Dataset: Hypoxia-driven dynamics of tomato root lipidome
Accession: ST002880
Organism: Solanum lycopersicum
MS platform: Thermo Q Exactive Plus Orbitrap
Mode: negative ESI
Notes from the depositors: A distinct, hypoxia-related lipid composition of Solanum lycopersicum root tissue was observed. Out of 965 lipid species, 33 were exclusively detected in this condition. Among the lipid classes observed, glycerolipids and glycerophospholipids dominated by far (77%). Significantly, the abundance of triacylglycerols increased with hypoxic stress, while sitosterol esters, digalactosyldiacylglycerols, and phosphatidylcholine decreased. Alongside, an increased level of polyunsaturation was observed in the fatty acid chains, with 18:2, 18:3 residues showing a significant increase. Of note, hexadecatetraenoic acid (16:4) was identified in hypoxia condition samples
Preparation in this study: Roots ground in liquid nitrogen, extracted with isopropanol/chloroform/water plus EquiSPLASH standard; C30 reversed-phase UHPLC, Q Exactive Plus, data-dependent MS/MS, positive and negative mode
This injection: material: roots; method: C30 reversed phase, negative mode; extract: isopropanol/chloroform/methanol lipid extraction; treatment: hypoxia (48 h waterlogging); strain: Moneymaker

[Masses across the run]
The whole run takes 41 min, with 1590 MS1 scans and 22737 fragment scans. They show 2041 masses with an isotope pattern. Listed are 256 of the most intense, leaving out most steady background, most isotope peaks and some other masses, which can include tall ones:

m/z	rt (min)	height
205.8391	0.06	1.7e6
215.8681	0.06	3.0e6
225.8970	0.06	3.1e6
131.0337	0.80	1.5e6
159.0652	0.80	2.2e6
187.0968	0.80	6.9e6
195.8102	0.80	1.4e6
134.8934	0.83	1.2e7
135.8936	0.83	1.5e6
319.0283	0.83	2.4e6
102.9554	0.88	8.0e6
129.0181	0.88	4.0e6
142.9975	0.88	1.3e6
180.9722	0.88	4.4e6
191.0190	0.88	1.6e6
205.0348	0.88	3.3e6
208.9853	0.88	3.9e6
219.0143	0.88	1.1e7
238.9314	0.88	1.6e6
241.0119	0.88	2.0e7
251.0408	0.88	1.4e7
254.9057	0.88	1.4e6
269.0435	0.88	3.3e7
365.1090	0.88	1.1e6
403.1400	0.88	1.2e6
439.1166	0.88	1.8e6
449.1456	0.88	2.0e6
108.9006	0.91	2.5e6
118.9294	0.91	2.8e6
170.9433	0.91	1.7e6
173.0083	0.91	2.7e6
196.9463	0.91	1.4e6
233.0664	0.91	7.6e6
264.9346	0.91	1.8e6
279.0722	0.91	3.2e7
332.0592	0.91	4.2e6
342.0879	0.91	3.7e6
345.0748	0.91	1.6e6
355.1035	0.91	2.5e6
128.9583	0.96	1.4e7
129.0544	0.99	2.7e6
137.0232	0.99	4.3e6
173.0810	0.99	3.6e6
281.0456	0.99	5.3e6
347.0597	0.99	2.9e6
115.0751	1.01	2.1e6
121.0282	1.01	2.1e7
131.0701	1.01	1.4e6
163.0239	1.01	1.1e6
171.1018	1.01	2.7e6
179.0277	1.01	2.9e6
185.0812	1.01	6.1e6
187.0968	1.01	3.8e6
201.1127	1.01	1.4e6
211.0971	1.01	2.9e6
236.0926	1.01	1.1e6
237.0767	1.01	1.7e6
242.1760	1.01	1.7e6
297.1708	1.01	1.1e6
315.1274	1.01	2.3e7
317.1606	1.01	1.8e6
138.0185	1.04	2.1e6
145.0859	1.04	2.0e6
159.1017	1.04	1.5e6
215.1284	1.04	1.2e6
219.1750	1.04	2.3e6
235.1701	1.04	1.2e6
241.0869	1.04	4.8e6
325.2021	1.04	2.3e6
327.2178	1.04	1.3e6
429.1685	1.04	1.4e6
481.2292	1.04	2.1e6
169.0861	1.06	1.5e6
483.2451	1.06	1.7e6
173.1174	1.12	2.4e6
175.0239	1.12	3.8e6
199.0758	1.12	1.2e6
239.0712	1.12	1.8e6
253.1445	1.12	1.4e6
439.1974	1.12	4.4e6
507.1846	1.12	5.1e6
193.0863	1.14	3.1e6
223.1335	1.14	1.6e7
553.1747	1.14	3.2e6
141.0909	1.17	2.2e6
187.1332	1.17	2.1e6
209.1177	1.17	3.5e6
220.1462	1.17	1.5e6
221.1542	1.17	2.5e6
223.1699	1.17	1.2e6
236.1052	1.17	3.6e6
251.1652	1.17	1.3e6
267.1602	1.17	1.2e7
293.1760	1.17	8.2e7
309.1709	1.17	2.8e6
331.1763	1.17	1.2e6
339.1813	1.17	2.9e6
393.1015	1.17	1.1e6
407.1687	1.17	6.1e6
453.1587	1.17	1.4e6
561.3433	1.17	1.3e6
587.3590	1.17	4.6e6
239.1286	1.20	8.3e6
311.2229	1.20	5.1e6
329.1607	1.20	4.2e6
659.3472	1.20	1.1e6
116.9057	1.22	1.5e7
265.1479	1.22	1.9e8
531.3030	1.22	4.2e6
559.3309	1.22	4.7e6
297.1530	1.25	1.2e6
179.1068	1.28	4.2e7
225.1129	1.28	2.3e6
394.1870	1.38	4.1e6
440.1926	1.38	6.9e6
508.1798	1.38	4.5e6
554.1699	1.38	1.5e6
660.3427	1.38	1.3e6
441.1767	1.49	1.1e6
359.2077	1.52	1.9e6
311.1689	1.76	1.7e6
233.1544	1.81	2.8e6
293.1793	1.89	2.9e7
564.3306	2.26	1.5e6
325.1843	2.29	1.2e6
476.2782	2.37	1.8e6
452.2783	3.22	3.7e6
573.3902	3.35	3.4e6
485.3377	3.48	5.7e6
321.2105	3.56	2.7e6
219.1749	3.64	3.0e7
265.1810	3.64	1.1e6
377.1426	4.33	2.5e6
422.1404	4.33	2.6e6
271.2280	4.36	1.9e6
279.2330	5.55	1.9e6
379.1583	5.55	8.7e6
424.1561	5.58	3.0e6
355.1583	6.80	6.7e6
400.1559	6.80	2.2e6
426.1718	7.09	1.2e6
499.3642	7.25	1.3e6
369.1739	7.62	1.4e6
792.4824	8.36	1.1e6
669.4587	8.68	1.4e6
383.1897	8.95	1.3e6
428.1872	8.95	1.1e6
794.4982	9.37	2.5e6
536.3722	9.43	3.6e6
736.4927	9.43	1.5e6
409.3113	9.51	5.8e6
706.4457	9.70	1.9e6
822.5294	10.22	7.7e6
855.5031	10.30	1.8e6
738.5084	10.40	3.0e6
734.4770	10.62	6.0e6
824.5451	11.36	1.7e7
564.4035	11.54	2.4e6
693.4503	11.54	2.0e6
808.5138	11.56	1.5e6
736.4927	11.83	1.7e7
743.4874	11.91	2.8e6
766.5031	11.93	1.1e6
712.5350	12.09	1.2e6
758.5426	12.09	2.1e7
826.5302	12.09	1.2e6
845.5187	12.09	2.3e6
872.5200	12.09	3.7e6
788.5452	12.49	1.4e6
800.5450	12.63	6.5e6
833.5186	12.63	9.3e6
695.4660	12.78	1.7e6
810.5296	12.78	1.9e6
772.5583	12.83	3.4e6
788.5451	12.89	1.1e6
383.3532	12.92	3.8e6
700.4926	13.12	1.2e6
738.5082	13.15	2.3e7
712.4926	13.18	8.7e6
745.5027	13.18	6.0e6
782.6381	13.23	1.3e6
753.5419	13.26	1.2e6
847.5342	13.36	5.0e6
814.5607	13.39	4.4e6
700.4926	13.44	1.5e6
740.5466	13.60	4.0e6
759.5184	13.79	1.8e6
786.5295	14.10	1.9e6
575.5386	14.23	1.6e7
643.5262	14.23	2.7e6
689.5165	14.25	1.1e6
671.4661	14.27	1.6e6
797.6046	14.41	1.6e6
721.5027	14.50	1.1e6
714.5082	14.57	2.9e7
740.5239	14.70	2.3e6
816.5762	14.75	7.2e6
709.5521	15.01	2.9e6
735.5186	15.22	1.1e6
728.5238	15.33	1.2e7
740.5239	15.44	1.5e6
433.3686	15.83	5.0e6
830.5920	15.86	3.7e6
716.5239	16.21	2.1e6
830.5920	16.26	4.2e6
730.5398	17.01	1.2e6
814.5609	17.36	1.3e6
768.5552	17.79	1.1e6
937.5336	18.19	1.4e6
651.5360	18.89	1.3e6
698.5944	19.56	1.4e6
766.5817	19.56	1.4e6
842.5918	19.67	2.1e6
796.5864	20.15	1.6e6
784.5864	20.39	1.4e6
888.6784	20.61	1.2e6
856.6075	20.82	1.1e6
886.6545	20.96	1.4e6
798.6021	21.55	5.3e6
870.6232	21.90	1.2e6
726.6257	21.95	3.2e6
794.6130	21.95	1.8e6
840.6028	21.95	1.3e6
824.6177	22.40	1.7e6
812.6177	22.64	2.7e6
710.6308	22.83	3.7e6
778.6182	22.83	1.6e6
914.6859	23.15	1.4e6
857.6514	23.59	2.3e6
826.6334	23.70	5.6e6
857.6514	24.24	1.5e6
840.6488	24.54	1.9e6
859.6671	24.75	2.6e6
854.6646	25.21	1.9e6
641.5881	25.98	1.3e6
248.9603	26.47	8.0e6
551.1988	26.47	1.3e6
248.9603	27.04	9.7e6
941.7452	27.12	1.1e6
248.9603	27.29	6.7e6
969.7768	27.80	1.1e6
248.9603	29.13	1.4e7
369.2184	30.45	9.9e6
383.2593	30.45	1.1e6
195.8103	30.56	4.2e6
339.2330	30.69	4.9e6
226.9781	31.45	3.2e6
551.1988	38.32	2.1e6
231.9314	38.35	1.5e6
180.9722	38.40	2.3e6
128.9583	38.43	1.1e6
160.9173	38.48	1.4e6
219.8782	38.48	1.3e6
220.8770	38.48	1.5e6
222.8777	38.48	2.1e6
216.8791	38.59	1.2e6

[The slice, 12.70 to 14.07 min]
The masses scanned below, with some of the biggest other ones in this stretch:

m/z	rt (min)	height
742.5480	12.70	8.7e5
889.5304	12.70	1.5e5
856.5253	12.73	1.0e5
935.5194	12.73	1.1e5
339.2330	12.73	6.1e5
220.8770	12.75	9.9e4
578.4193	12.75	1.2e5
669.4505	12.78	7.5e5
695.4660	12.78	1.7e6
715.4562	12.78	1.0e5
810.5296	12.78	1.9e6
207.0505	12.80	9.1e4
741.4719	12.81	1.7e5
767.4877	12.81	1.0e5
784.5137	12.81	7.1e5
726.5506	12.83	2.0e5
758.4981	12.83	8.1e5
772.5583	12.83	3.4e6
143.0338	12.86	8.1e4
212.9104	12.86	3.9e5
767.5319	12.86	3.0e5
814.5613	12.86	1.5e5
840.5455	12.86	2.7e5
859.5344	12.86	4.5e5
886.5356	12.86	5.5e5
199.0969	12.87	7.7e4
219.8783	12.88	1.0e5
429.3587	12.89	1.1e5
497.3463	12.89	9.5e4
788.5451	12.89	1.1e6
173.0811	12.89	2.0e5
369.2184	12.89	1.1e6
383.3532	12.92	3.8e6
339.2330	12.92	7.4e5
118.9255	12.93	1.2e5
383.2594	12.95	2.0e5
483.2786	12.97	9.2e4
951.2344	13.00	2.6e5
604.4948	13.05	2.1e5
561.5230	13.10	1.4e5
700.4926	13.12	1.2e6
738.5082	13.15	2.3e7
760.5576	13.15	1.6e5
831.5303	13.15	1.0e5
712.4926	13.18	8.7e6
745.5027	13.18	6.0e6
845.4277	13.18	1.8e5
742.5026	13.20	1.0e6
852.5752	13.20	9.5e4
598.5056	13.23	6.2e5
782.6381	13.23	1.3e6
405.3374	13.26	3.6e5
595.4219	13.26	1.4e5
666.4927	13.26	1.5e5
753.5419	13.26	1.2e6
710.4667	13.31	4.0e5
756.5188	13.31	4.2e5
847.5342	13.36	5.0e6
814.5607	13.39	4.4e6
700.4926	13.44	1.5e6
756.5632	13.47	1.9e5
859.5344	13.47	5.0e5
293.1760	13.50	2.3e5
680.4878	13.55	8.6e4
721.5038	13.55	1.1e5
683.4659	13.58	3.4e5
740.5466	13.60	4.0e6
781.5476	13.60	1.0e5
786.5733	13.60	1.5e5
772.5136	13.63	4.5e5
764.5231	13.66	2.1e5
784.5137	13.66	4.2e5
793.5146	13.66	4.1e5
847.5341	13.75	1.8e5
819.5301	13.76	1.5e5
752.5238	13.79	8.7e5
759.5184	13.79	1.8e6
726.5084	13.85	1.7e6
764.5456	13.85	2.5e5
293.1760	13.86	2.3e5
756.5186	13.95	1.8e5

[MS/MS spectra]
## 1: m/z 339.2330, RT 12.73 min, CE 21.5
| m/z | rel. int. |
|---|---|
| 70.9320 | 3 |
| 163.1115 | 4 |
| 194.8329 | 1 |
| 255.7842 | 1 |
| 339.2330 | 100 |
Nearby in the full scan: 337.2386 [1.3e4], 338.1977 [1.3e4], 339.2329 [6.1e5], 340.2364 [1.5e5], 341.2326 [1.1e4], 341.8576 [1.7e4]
Ion formula probably C23H31O2-.

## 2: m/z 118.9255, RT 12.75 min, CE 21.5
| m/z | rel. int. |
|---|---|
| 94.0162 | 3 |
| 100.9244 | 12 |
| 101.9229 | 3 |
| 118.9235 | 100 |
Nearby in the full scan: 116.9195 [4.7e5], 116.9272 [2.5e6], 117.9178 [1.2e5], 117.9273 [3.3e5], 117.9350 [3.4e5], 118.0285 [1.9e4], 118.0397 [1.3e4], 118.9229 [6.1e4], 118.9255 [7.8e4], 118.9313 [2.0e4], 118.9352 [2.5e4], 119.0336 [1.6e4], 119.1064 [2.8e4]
Reads as inorganic or metal-containing ion. This scan alone may not settle the call. (p = 0.78) The spectrum may be mixed.

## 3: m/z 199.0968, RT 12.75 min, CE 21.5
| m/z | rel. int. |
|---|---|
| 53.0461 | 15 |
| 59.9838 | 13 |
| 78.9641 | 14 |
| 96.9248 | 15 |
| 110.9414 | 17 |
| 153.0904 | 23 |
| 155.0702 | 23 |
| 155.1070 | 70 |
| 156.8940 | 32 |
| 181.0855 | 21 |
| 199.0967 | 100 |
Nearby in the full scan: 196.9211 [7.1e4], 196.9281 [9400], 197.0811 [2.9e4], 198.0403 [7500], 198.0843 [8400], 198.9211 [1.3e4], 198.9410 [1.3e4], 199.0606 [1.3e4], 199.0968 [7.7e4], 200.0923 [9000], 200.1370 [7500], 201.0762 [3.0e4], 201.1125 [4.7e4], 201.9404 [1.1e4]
Precursor loses H2O to 181.0855, CO2 to 155.1070, CH2O2 to 153.0904.

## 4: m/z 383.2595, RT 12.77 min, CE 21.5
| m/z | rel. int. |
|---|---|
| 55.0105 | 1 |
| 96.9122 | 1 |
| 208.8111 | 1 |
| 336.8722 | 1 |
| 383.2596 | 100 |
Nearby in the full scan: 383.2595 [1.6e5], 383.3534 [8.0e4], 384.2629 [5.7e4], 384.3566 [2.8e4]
Ion formula probably C25H35O3-.

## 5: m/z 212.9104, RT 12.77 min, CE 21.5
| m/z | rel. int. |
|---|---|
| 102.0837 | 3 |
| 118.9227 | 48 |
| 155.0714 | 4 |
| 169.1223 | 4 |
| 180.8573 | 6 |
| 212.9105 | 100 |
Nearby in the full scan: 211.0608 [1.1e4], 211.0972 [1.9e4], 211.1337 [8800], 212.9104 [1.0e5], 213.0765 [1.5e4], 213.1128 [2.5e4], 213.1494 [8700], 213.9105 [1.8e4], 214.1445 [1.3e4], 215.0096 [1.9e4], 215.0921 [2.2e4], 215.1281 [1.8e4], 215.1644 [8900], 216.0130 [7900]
Reads as inorganic or metal-containing ion. This scan alone may not settle the call. (p = 0.78)

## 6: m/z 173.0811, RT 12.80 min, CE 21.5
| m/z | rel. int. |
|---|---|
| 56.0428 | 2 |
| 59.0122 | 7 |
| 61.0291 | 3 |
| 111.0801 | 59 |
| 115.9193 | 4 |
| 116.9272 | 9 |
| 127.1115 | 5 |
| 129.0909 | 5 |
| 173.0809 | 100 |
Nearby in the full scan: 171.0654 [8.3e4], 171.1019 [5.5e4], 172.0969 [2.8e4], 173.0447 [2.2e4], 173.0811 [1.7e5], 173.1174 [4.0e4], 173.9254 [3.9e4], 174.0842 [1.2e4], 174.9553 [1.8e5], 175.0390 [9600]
Reads as inorganic or metal-containing ion. This scan alone may not settle the call. (p = 0.78)

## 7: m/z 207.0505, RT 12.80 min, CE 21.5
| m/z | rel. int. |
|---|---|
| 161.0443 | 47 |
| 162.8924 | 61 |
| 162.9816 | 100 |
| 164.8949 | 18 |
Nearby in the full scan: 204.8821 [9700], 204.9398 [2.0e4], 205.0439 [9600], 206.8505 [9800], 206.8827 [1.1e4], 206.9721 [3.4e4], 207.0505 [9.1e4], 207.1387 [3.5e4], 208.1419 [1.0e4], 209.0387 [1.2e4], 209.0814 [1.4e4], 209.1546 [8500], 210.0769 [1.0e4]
Reads as inorganic or metal-containing ion. (p = 0.80)

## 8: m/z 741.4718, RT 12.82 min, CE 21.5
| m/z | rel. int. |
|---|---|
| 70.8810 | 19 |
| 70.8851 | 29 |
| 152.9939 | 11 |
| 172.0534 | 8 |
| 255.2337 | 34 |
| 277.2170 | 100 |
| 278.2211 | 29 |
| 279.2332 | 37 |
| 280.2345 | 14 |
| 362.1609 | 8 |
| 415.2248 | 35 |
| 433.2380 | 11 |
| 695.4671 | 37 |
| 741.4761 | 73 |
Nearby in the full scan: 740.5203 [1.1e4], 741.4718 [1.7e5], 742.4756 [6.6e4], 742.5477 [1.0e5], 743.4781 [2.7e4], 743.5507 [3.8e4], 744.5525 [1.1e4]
Precursor loses CH2O2 to 695.4671.

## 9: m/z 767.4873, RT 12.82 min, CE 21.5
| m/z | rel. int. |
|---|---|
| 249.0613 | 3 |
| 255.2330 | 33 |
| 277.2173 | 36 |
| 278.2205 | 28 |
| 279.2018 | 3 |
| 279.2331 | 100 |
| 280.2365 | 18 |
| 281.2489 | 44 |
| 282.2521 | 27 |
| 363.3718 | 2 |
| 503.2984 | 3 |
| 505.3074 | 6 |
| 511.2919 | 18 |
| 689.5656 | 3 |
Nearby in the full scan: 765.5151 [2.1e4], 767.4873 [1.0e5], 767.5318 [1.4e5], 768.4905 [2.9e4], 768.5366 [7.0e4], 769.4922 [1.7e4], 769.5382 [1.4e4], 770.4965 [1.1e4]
Ion C42H72O10P-, likely [M-H]- of C42H73O10P; structure open. (p = 0.99).
Fragment ions:
  255.2330 = C16H31O2-
  277.2173 = C18H29O2-
  279.2331 = C18H31O2-
  281.2489 = C18H33O2-
  505.3074 = C29H46O5P-

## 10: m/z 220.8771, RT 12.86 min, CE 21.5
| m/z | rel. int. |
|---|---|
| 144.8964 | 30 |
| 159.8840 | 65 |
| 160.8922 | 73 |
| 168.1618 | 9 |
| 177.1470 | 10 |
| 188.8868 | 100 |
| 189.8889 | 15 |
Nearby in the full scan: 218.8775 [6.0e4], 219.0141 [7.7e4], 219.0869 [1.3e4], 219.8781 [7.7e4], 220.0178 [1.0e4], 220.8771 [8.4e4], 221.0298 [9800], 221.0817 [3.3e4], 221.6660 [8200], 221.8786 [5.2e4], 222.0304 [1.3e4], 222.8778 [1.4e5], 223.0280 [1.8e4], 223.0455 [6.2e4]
Reads as inorganic or metal-containing ion. (p = 0.80)

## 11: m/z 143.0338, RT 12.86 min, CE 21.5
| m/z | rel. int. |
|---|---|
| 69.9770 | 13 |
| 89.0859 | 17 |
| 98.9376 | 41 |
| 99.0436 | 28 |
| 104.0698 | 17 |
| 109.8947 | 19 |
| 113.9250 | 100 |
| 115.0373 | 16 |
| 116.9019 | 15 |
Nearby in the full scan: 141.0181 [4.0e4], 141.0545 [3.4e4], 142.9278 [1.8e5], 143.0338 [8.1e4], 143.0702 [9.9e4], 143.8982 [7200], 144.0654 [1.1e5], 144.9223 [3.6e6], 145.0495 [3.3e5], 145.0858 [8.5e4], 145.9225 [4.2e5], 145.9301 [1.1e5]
Reads as inorganic or metal-containing ion. This scan alone may not settle the call. (p = 0.78) The spectrum may be mixed.

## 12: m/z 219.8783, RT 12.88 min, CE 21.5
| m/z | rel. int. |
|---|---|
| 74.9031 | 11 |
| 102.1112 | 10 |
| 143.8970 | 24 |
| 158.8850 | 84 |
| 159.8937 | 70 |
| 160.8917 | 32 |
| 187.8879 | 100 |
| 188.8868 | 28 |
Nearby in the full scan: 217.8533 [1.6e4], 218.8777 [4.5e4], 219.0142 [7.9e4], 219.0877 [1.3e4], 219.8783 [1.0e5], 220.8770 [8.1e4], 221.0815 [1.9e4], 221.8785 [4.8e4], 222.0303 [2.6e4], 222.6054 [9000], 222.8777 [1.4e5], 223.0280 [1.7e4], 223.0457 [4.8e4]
Reads as inorganic or metal-containing ion. (p = 0.80)

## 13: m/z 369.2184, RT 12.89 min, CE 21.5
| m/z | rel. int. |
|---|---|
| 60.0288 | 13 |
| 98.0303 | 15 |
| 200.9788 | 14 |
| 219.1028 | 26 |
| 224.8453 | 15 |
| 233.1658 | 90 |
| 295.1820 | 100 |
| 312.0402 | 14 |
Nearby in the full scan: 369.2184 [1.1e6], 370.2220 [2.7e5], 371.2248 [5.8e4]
Ion formula probably C22H29N2O3-. This scan alone may not settle the call. (p = 0.77).
Fragment ions:
  219.1028 = C13H15O3-
  233.1658 = C14H21N2O-
  295.1820 = C19H23N2O-

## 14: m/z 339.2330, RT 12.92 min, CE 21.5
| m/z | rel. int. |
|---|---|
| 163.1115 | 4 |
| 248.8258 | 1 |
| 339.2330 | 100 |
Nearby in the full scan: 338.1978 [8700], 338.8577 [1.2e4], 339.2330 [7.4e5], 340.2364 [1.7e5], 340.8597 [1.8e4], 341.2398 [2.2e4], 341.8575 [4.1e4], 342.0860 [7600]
Likely 2,2`-Methylenebis(6-tert-butyl-p-cresol), Cc1cc(Cc2cc(C)cc(C(C)(C)C)c2O)c(O)c(C(C)(C)C)c1 (C23H32O2, [M-H]-).

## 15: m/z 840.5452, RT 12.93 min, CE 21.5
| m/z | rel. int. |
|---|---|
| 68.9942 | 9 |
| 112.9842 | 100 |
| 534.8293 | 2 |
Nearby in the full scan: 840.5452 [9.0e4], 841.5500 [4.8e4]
Ion formula probably C43H77F3NO11-. Another ion of the same compound would help confirm this.

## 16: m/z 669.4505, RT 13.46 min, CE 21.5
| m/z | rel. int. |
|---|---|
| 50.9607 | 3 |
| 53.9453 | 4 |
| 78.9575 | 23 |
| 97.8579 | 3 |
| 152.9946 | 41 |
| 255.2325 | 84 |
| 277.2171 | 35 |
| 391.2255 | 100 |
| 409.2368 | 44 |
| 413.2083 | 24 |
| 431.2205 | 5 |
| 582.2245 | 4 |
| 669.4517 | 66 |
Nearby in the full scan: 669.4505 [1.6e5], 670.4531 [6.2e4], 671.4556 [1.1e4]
[M-H]- of PA 16:0_18:3, C37H67O8P (rule-based lipid annotation).
Fragment ions:
  255.2325 = C16H31O2-
  277.2171 = C18H29O2-
  391.2255 = C19H36O6P-
  409.2368 = C19H38O7P-
  431.2205 = C21H36O7P-
  669.4517 = precursor

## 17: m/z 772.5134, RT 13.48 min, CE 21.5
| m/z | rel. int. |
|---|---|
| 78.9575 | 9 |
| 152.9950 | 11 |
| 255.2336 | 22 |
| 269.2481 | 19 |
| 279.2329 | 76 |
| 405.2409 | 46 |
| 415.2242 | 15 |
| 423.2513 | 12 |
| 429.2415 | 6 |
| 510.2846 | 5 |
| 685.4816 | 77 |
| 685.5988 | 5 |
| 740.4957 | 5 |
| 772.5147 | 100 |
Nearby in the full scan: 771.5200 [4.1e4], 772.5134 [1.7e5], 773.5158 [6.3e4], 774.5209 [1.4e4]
The fragments point to phosphatidylserine: PS 17:0_18:2, C41H76NO10P, [M-H]-.
Fragment ions:
  152.9950 = C3H6O5P-
  255.2336 = C16H31O2-
  269.2481 = C17H33O2-
  279.2329 = C18H31O2-
  405.2409 = C20H38O6P-
  415.2242 = C21H36O6P-
  423.2513 = C20H40O7P-
  429.2415 = C22H38O6P-
  510.2846 = C23H45NO9P-
  685.4816 = C38H70O8P-
  772.5147 = precursor

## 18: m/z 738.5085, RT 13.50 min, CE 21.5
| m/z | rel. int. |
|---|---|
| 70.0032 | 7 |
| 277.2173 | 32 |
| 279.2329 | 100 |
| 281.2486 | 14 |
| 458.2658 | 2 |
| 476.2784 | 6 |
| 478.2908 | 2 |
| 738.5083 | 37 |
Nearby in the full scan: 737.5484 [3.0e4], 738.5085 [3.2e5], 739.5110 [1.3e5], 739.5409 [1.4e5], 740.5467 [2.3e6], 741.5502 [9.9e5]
[M-H]- of PE 18:2_18:2, C41H74NO8P (rule-based lipid annotation). Double-bond positions are not determined.
Fragment ions:
  277.2173 = C18H29O2-
  279.2329 = C18H31O2-
  281.2486 = C18H33O2-
  476.2784 = C23H43NO7P-
  738.5083 = precursor

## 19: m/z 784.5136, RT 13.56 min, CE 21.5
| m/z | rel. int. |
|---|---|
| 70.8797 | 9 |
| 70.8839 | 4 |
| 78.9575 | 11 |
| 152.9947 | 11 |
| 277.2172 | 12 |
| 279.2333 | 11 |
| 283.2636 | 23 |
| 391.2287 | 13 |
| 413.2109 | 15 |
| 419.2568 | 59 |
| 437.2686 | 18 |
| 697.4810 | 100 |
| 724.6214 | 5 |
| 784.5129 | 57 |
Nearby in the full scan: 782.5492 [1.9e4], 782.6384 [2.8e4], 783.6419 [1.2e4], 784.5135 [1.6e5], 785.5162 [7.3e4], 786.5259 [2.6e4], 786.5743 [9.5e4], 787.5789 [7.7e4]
PS 18:0_18:3, C42H76NO10P, [M-H]-; phosphatidylserine by its class-specific fragments.
Fragment ions:
  277.2172 = C18H29O2-
  279.2333 = C18H31O2-
  283.2636 = C18H35O2-
  391.2287 = C26H31O3-
  413.2109 = C28H29O3-
  419.2568 = C21H40O6P-
  437.2686 = C24H40NO4P-•
  697.4810 = C39H70O8P-
  784.5129 = precursor

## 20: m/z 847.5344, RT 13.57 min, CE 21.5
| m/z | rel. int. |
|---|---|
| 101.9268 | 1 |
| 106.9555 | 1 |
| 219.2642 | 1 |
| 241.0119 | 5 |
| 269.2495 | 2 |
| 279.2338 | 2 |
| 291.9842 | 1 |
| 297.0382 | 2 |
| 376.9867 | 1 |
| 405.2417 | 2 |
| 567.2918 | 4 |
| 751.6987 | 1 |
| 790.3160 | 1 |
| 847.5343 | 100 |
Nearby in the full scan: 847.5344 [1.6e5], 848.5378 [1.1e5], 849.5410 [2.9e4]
The fragments point to phosphatidylinositol: PI 17:0_18:2, C44H81O13P, [M-H]-. Double-bond positions are not determined.
Fragment ions:
  241.0119 = C6H10O8P-
  279.2338 = C18H31O2-
  297.0382 = C9H14O9P-
  405.2417 = C20H38O6P-
  847.5343 = precursor

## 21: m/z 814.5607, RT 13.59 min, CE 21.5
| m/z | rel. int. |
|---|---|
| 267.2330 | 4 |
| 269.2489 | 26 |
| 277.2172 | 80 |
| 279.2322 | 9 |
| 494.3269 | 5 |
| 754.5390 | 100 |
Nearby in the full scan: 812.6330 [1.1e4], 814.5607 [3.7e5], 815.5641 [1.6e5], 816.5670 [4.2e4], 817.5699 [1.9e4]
phosphatidylcholine; PC 17:0_18:3; C43H80NO8P; [M+HCOO]-.
Fragment ions:
  269.2489 = C17H33O2-
  277.2172 = C18H29O2-
  279.2322 = C18H31O2-
  754.5390 = C42H77NO8P-

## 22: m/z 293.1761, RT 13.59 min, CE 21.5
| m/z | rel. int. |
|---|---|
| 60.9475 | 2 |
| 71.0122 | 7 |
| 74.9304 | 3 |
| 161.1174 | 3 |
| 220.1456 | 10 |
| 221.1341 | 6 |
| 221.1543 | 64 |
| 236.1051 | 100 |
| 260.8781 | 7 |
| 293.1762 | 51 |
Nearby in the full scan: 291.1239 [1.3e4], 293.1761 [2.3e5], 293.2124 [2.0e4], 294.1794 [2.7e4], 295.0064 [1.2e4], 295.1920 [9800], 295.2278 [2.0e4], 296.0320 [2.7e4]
Ion formula C17H25O4-; adduct and structure open. (p = 1.00).
Fragment ions:
  221.1341 = C17H17-
  221.1543 = C14H21O2-
  236.1051 = C13H16O4-•
  293.1762 = precursor

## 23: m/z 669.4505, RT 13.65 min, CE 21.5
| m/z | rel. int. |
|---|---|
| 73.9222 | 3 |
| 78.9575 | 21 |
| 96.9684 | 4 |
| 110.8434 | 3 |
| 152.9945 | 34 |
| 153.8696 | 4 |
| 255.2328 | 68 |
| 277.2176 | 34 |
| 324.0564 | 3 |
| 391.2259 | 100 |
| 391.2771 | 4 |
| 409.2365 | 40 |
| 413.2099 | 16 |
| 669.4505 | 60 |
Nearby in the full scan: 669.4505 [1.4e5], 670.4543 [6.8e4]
Level 3: PA 16:0_18:3 | C37H67O8P | [M-H]-.
Fragment ions:
  255.2328 = C16H31O2-
  277.2176 = C18H29O2-
  391.2259 = C19H36O6P-
  409.2365 = C19H38O7P-
  413.2099 = C21H34O6P-
  669.4505 = precursor

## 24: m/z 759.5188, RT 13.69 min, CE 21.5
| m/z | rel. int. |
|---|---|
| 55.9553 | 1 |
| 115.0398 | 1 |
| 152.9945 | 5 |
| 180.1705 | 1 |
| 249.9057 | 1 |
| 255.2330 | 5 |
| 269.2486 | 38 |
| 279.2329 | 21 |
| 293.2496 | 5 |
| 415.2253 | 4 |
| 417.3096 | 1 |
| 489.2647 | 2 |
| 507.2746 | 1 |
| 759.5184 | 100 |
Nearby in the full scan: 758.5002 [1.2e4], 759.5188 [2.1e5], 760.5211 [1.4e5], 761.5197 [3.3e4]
PG 17:0_18:2, C41H77O10P, [M-H]-; phosphatidylglycerol (or its isomer BMP) by its class-specific fragments.
Fragment ions:
  255.2330 = C16H31O2-
  269.2486 = C17H33O2-
  279.2329 = C18H31O2-
  415.2253 = C21H36O6P-
  759.5184 = precursor

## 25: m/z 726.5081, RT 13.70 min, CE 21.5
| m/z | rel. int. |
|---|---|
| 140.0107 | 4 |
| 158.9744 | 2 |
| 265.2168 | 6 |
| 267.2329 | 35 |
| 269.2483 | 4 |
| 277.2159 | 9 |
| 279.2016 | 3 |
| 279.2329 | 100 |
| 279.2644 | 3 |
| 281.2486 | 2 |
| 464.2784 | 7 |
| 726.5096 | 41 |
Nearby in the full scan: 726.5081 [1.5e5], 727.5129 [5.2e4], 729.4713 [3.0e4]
Level 3: PE 17:1_18:2 | C40H74NO8P | [M-H]-.
Fragment ions:
  265.2168 = C17H29O2-
  267.2329 = C17H31O2-
  279.2329 = C18H31O2-
  464.2784 = C22H43NO7P-
  726.5096 = precursor

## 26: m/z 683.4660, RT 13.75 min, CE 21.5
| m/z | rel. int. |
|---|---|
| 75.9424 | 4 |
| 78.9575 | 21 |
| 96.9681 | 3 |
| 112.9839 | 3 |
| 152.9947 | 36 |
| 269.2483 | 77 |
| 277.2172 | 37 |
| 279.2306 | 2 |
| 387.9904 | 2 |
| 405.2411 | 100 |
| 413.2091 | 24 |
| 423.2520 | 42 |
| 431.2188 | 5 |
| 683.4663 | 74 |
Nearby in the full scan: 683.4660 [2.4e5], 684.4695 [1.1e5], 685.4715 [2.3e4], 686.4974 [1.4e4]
phosphatidic acid; PA 17:0_18:3; C38H69O8P; [M-H]-.
Fragment ions:
  269.2483 = C17H33O2-
  277.2172 = C18H29O2-
  405.2411 = C20H38O6P-
  413.2091 = C21H34O6P-
  423.2520 = C20H40O7P-
  683.4663 = precursor

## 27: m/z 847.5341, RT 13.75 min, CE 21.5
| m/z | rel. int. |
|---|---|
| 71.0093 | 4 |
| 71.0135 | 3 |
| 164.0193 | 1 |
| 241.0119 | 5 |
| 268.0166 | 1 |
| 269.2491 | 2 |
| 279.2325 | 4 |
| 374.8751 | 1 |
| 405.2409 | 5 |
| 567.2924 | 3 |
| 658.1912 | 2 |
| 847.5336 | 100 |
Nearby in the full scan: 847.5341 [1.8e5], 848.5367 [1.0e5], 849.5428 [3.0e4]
phosphatidylinositol; PI 17:0_18:2; C44H81O13P; [M-H]-.
Fragment ions:
  71.0135 = C3H3O2-
  241.0119 = C6H10O8P-
  269.2491 = C17H33O2-
  279.2325 = C18H31O2-
  405.2409 = C20H38O6P-
  567.2924 = C26H48O11P-
  847.5336 = precursor

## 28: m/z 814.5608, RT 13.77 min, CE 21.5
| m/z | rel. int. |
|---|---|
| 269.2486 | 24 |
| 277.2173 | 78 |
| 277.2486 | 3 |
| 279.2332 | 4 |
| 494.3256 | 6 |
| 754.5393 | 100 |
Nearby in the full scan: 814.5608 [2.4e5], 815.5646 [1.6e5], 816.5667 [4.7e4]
Lipid: PC 17:0_18:3 (C43H80NO8P, [M+HCOO]-).
Fragment ions:
  269.2486 = C17H33O2-
  277.2173 = C18H29O2-
  279.2332 = C18H31O2-
  494.3256 = C24H49NO7P-
  754.5393 = C42H77NO8P-

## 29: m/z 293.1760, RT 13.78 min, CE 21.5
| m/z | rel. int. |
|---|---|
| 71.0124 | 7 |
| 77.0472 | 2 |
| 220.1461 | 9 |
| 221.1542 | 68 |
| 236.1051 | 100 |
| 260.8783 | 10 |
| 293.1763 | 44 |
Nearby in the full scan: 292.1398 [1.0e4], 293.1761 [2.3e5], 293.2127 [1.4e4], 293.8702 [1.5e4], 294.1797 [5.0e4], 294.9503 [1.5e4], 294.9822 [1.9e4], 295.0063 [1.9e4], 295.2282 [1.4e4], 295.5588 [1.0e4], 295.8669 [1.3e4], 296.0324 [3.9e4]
Ion C17H25O4-, likely [M-H]- of C17H26O4; structure open. (p = 0.99).
Fragment ions:
  221.1542 = C14H21O2-
  236.1051 = C13H16O4-•
  293.1763 = precursor
Ranked candidates for C17H26O4 [M-H]-:
  0.37 CC(C)(C)C1=CC(O)(CCC(=O)O)C=C(C(C)(C)C)C1=O
  0.04 CCOC(=O)C1=CC(O)(C(C)(C)C)C(=O)C(C(C)(C)C)=C1
  0.04 (3,5-ditert-butyl-4-hydroxyphenyl) 3-hydroxypropanoate, CC(C)(C)c1cc(OC(=O)CCO)cc(C(C)(C)C)c1O
  0.55 something else

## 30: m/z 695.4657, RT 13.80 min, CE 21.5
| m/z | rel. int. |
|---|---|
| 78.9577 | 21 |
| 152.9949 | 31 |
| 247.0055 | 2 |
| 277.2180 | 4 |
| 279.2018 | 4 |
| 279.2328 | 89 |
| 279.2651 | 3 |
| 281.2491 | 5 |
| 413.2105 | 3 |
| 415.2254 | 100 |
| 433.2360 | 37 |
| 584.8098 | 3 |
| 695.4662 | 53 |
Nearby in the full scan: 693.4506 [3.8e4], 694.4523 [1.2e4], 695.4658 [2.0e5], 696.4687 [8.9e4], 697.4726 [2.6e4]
phosphatidic acid; PA 18:2_18:2; C39H69O8P; [M-H]-.
Fragment ions:
  152.9949 = C3H6O5P-
  277.2180 = C18H29O2-
  279.2328 = C18H31O2-
  281.2491 = C18H33O2-
  415.2254 = C21H36O6P-
  433.2360 = C21H38O7P-
  695.4662 = precursor

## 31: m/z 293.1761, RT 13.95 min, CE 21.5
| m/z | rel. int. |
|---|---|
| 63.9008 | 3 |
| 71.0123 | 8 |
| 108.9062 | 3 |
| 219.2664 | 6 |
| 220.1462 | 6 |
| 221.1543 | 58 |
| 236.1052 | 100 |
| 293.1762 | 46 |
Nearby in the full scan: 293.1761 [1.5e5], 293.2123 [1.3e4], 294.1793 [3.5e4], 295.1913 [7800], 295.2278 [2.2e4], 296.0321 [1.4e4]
Ion formula C17H25O4-; adduct and structure open. (p = 1.00).
Fragment ions:
  221.1543 = C14H21O2-
  236.1052 = C13H16O4-•
  293.1762 = precursor

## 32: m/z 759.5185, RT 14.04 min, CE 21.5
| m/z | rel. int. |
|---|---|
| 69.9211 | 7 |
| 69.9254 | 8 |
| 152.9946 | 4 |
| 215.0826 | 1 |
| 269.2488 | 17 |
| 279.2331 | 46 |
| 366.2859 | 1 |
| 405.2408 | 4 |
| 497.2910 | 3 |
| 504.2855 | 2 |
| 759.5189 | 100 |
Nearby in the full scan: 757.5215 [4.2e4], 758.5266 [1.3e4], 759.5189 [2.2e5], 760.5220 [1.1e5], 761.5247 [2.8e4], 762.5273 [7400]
phosphatidylglycerol (or its isomer BMP); PG 17:0_18:2; C41H77O10P; [M-H]-. Chain lengths come from the fragments; sn-positions and double-bond positions are open.
Fragment ions:
  269.2488 = C17H33O2-
  279.2331 = C18H31O2-
  405.2408 = C20H38O6P-
  759.5189 = precursor

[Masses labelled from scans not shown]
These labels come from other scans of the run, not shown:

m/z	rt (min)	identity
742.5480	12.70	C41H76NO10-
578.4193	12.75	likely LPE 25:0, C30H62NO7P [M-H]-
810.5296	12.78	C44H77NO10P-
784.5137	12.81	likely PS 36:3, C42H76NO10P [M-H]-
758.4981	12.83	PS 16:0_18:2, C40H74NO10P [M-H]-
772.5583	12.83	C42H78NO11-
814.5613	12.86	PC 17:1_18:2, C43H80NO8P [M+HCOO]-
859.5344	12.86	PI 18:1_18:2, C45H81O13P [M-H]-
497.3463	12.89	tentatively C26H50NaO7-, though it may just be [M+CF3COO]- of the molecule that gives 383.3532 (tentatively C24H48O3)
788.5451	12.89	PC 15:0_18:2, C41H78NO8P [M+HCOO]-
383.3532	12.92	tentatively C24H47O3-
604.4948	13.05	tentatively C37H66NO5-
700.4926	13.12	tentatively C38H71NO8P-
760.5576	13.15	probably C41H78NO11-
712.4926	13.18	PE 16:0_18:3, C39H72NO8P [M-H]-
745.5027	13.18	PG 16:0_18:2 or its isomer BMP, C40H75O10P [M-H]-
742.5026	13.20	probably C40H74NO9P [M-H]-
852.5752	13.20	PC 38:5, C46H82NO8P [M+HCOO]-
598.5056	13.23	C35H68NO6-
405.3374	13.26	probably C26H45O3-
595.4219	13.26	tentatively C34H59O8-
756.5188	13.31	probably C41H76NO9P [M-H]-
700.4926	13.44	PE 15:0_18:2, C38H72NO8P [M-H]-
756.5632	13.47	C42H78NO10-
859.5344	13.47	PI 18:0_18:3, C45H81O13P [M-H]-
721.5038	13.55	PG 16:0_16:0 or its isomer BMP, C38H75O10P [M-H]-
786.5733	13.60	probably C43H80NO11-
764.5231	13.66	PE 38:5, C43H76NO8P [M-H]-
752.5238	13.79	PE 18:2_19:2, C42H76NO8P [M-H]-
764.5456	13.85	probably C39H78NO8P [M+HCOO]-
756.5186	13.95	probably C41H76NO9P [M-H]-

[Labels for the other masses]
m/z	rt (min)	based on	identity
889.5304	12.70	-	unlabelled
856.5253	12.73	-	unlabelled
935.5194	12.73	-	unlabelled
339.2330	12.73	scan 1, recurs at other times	tentatively C23H31O2- (perhaps background, or a peak's tail)
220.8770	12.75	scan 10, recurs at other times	probably an inorganic or metal-containing ion (perhaps background, or a peak's tail)
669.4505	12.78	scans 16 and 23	PA 16:0_18:3, C37H67O8P [M-H]-
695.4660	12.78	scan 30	PA 18:2_18:2, C39H69O8P [M-H]-
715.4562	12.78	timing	probably [M+HCOO]- of the molecule that gives 669.4505 (PA 16:0_18:3)
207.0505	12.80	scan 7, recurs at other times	probably an inorganic or metal-containing ion (perhaps background, or a peak's tail)
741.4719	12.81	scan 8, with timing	probably [M+HCOO]- of the molecule that gives 695.4660 (PA 18:2_18:2)
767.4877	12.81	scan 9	probably C42H73O10P [M-H]-
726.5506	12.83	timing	probably [M-H]- of the molecule that gives 772.5583 (C41H77NO9)
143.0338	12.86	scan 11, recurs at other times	probably an inorganic or metal-containing ion (perhaps background, or a peak's tail)
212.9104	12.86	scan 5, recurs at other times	probably an inorganic or metal-containing ion (perhaps background, or a peak's tail)
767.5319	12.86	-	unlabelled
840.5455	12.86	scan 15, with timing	tentatively C43H77F3NO11-, though it may just be [M+HCOO+HCOONa]- of the molecule that gives 772.5583 (C41H77NO9)
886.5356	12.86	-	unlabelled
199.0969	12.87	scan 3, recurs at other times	unlabelled (perhaps background, or a peak's tail)
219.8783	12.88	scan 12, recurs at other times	probably an inorganic or metal-containing ion (perhaps background, or a peak's tail)
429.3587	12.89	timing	probably [M+HCOO]- of the molecule that gives 383.3532 (tentatively C24H48O3)
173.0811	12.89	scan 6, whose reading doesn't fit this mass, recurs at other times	unlabelled (perhaps background, or a peak's tail)
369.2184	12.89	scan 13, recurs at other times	tentatively C22H29N2O3- (perhaps background, or a peak's tail)
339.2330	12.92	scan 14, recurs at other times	likely 2,2`-Methylenebis(6-tert-butyl-p-cresol), C23H32O2 [M-H]-, usually a lab contaminant (perhaps background, or a peak's tail)
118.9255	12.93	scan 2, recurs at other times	probably an inorganic or metal-containing ion (perhaps background, or a peak's tail)
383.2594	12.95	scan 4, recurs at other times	tentatively C25H35O3- (perhaps background, or a peak's tail)
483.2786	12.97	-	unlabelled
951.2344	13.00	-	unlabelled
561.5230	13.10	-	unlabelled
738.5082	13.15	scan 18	PE 18:2_18:2, C41H74NO8P [M-H]-
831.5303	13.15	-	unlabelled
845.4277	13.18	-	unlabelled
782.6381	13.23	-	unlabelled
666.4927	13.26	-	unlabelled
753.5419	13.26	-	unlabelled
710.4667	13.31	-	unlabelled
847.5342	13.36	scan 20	PI 17:0_18:2, C44H81O13P [M-H]-
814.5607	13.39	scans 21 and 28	PC 17:0_18:3, C43H80NO8P [M+HCOO]-
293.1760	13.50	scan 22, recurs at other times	C17H25O4- (perhaps background, or a peak's tail)
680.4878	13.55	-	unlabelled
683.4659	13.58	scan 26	PA 17:0_18:3, C38H69O8P [M-H]-
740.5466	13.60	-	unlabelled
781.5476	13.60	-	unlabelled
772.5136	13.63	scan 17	PS 17:0_18:2, C41H76NO10P [M-H]-
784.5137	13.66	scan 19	PS 18:0_18:3, C42H76NO10P [M-H]-
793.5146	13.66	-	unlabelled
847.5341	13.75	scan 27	PI 17:0_18:2, C44H81O13P [M-H]-
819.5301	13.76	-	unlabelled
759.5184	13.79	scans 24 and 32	PG 17:0_18:2 or its isomer BMP, C41H77O10P [M-H]-
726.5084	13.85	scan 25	PE 17:1_18:2, C40H74NO8P [M-H]-
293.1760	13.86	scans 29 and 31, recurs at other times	probably C17H26O4 [M-H]- (perhaps background, or a peak's tail)

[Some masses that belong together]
- At 12.78 min, 2 masses probably come from one molecule, PA 18:2_18:2 (C39H69O8P): 695.4660 [M-H]- and 741.4719 [M+HCOO]-.
- At 12.78 min, 2 masses probably come from one molecule, PA 16:0_18:3 (C37H67O8P): 669.4505 [M-H]- and 715.4562 [M+HCOO]-.
- At 12.83 min, 2 masses probably come from one molecule, C41H77NO9: 772.5583 [M+HCOO]- and 726.5506 [M-H]-.
- At 12.92 min, 2 masses probably come from one molecule, C24H48O3: 383.3532 [M-H]- and 429.3587 [M+HCOO]-.